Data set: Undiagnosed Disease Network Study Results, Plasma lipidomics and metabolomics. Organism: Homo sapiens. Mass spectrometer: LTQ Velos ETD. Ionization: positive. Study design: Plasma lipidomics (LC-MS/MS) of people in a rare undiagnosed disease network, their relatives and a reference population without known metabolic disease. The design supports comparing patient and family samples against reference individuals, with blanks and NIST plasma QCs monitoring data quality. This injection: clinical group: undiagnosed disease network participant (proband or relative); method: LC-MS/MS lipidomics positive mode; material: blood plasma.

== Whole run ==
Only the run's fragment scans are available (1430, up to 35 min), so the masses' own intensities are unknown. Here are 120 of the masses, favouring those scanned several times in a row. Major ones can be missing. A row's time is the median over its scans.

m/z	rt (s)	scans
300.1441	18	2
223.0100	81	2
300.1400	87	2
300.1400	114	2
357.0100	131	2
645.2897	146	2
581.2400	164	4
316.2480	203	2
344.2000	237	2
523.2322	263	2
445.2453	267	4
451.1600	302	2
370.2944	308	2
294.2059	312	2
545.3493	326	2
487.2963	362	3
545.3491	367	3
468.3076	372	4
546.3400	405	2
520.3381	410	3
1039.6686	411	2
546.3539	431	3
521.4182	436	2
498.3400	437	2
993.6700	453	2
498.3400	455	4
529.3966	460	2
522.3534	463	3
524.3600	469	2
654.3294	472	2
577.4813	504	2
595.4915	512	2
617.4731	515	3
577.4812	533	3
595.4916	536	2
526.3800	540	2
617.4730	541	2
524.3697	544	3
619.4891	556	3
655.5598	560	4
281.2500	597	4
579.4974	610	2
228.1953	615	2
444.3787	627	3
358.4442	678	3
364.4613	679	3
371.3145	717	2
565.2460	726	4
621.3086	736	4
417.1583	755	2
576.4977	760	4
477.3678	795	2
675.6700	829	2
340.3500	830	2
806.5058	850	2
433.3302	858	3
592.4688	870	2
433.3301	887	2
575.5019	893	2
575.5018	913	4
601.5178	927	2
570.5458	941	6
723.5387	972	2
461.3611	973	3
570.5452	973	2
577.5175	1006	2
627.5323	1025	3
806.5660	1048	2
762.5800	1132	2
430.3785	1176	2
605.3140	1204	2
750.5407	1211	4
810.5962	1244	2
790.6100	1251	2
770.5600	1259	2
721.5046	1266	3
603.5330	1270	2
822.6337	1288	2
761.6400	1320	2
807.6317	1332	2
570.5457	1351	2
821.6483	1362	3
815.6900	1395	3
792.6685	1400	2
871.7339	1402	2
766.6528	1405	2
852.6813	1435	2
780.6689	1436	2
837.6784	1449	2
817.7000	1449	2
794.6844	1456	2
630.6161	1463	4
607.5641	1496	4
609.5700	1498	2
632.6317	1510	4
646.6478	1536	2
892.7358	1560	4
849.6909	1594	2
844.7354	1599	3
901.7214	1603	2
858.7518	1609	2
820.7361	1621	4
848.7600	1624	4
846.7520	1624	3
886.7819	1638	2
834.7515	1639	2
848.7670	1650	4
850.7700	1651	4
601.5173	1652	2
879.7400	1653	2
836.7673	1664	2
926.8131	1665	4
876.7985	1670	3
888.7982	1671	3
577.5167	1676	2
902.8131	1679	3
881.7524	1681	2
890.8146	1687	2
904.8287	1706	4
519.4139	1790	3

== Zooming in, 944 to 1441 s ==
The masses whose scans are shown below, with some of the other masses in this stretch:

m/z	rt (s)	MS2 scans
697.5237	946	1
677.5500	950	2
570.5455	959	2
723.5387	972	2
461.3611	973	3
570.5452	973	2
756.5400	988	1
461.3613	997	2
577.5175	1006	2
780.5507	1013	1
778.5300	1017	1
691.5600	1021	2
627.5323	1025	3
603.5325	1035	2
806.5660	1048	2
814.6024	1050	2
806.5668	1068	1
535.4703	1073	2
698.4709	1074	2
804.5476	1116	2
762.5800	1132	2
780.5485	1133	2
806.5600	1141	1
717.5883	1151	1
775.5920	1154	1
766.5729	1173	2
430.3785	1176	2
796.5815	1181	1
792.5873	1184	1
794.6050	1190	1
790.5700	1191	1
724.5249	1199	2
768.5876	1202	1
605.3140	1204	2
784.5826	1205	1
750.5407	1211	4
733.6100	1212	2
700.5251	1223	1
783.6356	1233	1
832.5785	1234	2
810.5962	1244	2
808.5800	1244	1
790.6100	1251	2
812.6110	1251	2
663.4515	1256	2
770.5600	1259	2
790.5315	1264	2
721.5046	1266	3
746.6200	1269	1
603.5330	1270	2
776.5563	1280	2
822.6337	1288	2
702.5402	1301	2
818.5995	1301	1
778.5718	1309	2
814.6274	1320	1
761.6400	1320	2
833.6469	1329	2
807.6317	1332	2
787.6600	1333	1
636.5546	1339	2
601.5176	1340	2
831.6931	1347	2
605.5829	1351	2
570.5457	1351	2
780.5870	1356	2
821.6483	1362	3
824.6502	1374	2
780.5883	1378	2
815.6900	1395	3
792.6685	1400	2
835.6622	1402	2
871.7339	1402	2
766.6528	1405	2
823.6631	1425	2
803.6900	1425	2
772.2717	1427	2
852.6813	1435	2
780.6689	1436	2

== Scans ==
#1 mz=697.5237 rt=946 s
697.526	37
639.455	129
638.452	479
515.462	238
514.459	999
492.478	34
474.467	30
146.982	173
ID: Lipid SM 32:1;O2 (C37H75N2O6P, [M+Na]+); chains and positions are not fixed.
Peak assignments: 146.982 C2H5NaO4P+; 638.452 C34H66NNaO6P+ (loss of C3H9N); 697.526 C37H75N2NaO6P+ precursor

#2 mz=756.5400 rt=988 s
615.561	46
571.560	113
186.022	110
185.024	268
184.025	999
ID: Best ion formula, uncertain: C39H80KN3O6P+. Another ion of the same compound would help confirm this.

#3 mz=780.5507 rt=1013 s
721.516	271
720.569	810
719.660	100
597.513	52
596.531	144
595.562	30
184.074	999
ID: Fragments are those of a phosphatidylcholine. Mass fits PC 36:5, C44H78NO8P, as [M+H]+.
Peak assignments: 184.074 C5H15NO4P+; 721.516 C42H74O7P+ (loss of C2H5NO)

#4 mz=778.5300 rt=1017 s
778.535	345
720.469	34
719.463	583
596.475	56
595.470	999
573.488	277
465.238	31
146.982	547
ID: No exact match. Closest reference: PC 34:1 ([M+Na]+ 782.5670), shifted by -4.0313 (-H4). Ion C42H78NNaO8P+, neutral C42H78NO8P. Suggests four fewer hydrogens (two more double bonds or rings). Treat the relationship as a lead only.
Peak assignments: 146.982 C2H5NaO4P+; 719.463 C39H69NaO8P+ (loss of C3H9N); 778.535 C42H78NNaO8P+ precursor

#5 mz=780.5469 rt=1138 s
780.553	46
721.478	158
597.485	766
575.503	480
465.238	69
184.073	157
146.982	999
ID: C42H80NNaO8P+; most likely C42H80NO8P as [M+Na]+. No structure assigned.
Peak assignments: 146.982 C2H5NaO4P+; 465.238 C23H39NaO6P+; 721.478 C39H71NaO8P+ (loss of C3H9N); 780.553 C42H80NNaO8P+ precursor

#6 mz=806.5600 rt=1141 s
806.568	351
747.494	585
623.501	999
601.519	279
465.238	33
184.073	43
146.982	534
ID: Best ion formula, uncertain: C44H82NNaO8P+. This scan alone may not settle the call.
Peak assignments: 146.982 C2H5NaO4P+; 747.494 C41H73NaO8P+ (loss of C3H9N); 806.568 C44H82NNaO8P+ precursor

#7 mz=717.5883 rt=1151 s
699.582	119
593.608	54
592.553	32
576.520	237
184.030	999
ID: Best ion formula, uncertain: C40H82N2O6P+.

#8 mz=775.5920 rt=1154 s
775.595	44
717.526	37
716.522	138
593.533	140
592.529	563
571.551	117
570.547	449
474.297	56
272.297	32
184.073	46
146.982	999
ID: Best ion formula, uncertain: C42H84N2O8P+. This scan alone may not settle the call.

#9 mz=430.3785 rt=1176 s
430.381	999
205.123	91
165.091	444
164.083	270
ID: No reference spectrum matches. Ranked ion formulas (unconfirmed): C25H53NO2P+ 0.08.

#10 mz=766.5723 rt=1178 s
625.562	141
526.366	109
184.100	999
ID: Ion formula C44H81NO7P+; adduct and structure open. This scan alone may not settle the call.

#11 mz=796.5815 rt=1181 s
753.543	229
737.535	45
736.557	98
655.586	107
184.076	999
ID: Best ion formula, uncertain: C45H83NO8P+.
Peak assignments: 184.076 C12H10NO+; 753.543 C43H78O8P+ (loss of C2H5N)

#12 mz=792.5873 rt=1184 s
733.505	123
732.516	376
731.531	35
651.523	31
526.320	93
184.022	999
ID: Best ion formula, uncertain: C46H83NO7P+. This scan alone may not settle the call. Much of the strong signal is not assigned to this ion.

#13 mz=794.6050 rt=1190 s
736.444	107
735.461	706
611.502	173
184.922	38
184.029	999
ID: Ion formula C46H85NO7P+; adduct and structure open. This scan alone may not settle the call.
Peak assignments: 184.029 C8H9O3P+•

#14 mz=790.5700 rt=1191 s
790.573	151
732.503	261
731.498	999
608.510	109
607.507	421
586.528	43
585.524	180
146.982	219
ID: C44H82NNaO7P+; most likely C44H82NO7P as [M+Na]+. No structure assigned. Likely class: Glycerophospholipids.
Peak assignments: 146.982 C2H5NaO4P+; 731.498 C41H73NaO7P+ (loss of C3H9N); 790.573 C44H82NNaO7P+ precursor

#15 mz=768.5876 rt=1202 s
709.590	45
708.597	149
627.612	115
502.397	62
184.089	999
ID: Tentatively the lipid PC O-36:4 (C44H82NO7P, [M+H]+). This scan alone may not settle the call.
Peak assignments: 709.590 C43H82O5P+ (loss of CHNO2)

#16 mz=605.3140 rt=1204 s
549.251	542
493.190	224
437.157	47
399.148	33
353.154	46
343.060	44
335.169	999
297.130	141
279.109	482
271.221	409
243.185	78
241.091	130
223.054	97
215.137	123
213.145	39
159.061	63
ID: [M+H]+ of C33H50O6P2, probably Bis (2,4-di-tert-butylphenyl) pentaerythritol diphosphite, CC(C)(C)c1ccc(OP2OCC3(CO2)COP(Oc2ccc(C(C)(C)C)cc2C(C)(C)C)OC3)c(C(C)(C)C)c1. This scan alone may not settle the call.
Ranked candidates for C33H50O6P2 [M+H]+: Bis (2,4-di-tert-butylphenyl) pentaerythritol diphosphite, CC(C)(C)c1ccc(OP2OCC3(CO2)COP(Oc2ccc(C(C)(C)C)cc2C(C)(C)C)OC3)c(C(C)(C)C)c1: 0.73; other: 0.27
Peak assignments: 493.190 C25H35O6P2+ (loss of C8H16); 549.251 C29H43O6P2+ (loss of C4H8)

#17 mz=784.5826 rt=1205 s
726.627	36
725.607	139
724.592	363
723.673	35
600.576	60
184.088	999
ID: C44H83NO8P+; most likely C44H82NO8P as [M+H]+. No structure assigned.

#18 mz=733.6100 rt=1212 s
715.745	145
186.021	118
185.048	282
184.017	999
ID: Best ion formula, uncertain: C41H84N2O6P+. The selected precursor is its M+2 isotope peak.

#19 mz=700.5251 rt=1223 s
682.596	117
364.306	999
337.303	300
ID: Best ion formula, uncertain: C39H75NO7P+. This scan alone may not settle the call.

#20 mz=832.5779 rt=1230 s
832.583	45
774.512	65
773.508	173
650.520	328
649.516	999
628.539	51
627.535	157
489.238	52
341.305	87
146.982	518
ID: Ion formula C46H84NNaO8P+; adduct and structure open. Likely class: Glycerophospholipids.
Peak assignments: 146.982 C2H5NaO4P+; 341.305 C21H41O3+; 489.238 C25H39NaO6P+; 773.508 C43H75NaO8P+ (loss of C3H9N); 832.583 C46H84NNaO8P+ precursor

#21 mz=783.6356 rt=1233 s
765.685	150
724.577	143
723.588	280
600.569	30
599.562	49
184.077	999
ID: Ion formula C45H88N2O6P+; adduct and structure open. This scan alone may not settle the call.

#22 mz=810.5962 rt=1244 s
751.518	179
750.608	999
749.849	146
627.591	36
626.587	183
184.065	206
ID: Best ion formula, uncertain: C46H85NO8P+. Much of the strong signal is not assigned to this ion.

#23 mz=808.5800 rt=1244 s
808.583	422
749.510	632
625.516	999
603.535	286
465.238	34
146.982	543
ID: Best ion formula, uncertain: C44H84NNaO8P+.
Peak assignments: 146.982 C2H5NaO4P+; 749.510 C41H75NaO8P+ (loss of C3H9N); 808.583 C44H84NNaO8P+ precursor

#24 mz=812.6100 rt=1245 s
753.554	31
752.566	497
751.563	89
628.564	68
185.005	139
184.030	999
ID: C46H87NO8P+; most likely C46H86NO8P as [M+H]+. No structure assigned. This scan alone may not settle the call.
Peak assignments: 751.563 C44H80O7P+ (loss of C2H7NO)

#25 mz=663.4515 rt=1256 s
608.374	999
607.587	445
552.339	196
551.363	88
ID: Ion formula C42H64O4P+; adduct and structure open. This scan alone may not settle the call. Much of the strong signal is not assigned to this ion.

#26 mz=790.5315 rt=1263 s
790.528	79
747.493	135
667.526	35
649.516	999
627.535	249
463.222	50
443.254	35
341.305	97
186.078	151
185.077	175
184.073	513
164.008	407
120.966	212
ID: Best ion formula, uncertain: C43H78NNaO8P+. Another ion of the same compound would help confirm this.
Peak assignments: 164.008 C2H8NNaO4P+; 341.305 C21H41O3+; 463.222 C23H37NaO6P+; 649.516 C41H70NaO4+ (loss of C2H8NO4P); 747.493 C41H73NaO8P+ (loss of C2H5N); 790.528 C43H78NNaO8P+ precursor

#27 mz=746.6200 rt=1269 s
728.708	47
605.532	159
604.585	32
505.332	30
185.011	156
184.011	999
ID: Best ion formula, uncertain: C42H86N2O6P+. The selected precursor is its M+1 isotope peak.

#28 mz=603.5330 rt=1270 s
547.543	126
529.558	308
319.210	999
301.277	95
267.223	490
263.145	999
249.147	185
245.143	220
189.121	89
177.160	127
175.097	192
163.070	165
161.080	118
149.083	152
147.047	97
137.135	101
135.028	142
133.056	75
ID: Ion formula C39H71O4+; adduct and structure open. This scan alone may not settle the call.

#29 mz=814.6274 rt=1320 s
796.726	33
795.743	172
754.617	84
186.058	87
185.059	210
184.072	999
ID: Lipid: PC 38:2 (C46H88NO8P, [M+H]+).
Peak assignments: 185.059 C12H9O2+

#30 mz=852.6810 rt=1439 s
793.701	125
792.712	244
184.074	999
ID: Lipid: PC O-42:4 (C50H94NO7P, [M+H]+).
Peak assignments: 184.074 C5H15NO4P+

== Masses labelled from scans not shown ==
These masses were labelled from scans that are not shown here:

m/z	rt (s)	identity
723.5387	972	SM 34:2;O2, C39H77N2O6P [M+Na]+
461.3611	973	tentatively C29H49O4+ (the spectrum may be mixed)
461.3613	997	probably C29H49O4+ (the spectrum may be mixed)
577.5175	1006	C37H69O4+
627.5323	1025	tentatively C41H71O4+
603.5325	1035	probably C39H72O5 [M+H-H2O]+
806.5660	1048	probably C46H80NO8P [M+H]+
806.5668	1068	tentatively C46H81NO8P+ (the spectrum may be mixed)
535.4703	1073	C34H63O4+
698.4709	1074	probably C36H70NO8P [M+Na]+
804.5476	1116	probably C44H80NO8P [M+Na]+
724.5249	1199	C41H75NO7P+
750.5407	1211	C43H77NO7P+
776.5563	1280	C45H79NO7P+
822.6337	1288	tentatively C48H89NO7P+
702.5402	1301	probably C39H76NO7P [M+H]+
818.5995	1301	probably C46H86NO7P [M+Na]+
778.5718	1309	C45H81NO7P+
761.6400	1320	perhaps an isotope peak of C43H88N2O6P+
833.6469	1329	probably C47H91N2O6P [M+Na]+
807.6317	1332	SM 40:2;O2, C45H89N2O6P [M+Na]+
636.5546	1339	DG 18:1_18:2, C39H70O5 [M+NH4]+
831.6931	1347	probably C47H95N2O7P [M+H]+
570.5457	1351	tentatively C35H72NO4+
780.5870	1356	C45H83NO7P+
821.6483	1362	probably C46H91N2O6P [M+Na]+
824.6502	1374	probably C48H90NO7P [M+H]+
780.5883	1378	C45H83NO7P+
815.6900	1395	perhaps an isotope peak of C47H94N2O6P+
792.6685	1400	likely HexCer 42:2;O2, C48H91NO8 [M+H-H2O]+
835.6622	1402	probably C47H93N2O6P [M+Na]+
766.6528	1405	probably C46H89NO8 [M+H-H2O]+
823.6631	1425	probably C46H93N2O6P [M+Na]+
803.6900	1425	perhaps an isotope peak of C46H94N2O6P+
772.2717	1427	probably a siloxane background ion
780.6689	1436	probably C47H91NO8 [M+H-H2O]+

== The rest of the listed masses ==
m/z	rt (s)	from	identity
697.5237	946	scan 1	SM 32:1;O2, C37H75N2O6P [M+Na]+
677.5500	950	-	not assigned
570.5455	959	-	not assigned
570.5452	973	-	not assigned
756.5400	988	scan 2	tentatively C39H80KN3O6P+
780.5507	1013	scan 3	PC 36:5, C44H78NO8P [M+H]+
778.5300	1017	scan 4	probably C42H78NO8P [M+Na]+
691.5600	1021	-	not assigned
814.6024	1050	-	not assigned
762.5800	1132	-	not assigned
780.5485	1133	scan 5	probably C42H80NO8P [M+Na]+
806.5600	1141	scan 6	tentatively C44H82NNaO8P+
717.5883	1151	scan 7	tentatively C40H82N2O6P+
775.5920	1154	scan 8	tentatively C42H84N2O8P+
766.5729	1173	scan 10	probably C44H81NO7P+
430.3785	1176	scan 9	not assigned
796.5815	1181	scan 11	tentatively C45H83NO8P+
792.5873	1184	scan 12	tentatively C46H83NO7P+ (the spectrum may be mixed)
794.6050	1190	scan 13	probably C46H85NO7P+
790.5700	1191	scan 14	probably C44H82NO7P [M+Na]+
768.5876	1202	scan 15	tentatively PC O-36:4, C44H82NO7P [M+H]+
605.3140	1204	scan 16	likely Bis (2,4-di-tert-butylphenyl) pentaerythritol diphosphite, C33H50O6P2 [M+H]+, usually a lab contaminant
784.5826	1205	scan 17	probably C44H82NO8P [M+H]+
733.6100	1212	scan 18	perhaps an isotope peak of C41H84N2O6P+
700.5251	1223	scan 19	tentatively C39H75NO7P+
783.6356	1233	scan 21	probably C45H88N2O6P+
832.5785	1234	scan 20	C46H84NNaO8P+
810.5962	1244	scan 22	tentatively C46H85NO8P+ (the spectrum may be mixed)
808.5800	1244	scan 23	tentatively C44H84NNaO8P+
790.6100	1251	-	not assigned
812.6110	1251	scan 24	probably C46H86NO8P [M+H]+
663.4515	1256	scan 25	probably C42H64O4P+ (the spectrum may be mixed)
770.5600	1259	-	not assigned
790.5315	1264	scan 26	tentatively C43H78NNaO8P+
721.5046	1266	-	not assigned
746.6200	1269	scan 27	perhaps an isotope peak of C42H86N2O6P+
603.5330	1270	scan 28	probably C39H71O4+
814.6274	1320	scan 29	PC 38:2, C46H88NO8P [M+H]+
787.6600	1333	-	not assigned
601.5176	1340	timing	probably [M+H-H2O]+ of the molecule that gives 636.5546 (DG 18:1_18:2)
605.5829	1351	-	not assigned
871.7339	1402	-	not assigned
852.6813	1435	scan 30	PC O-42:4, C50H94NO7P [M+H]+

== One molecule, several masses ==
- At 1339 s, 2 masses probably come from one molecule, DG 18:1_18:2 (C39H70O5): 636.5546 [M+NH4]+ and 601.5176 [M+H-H2O]+.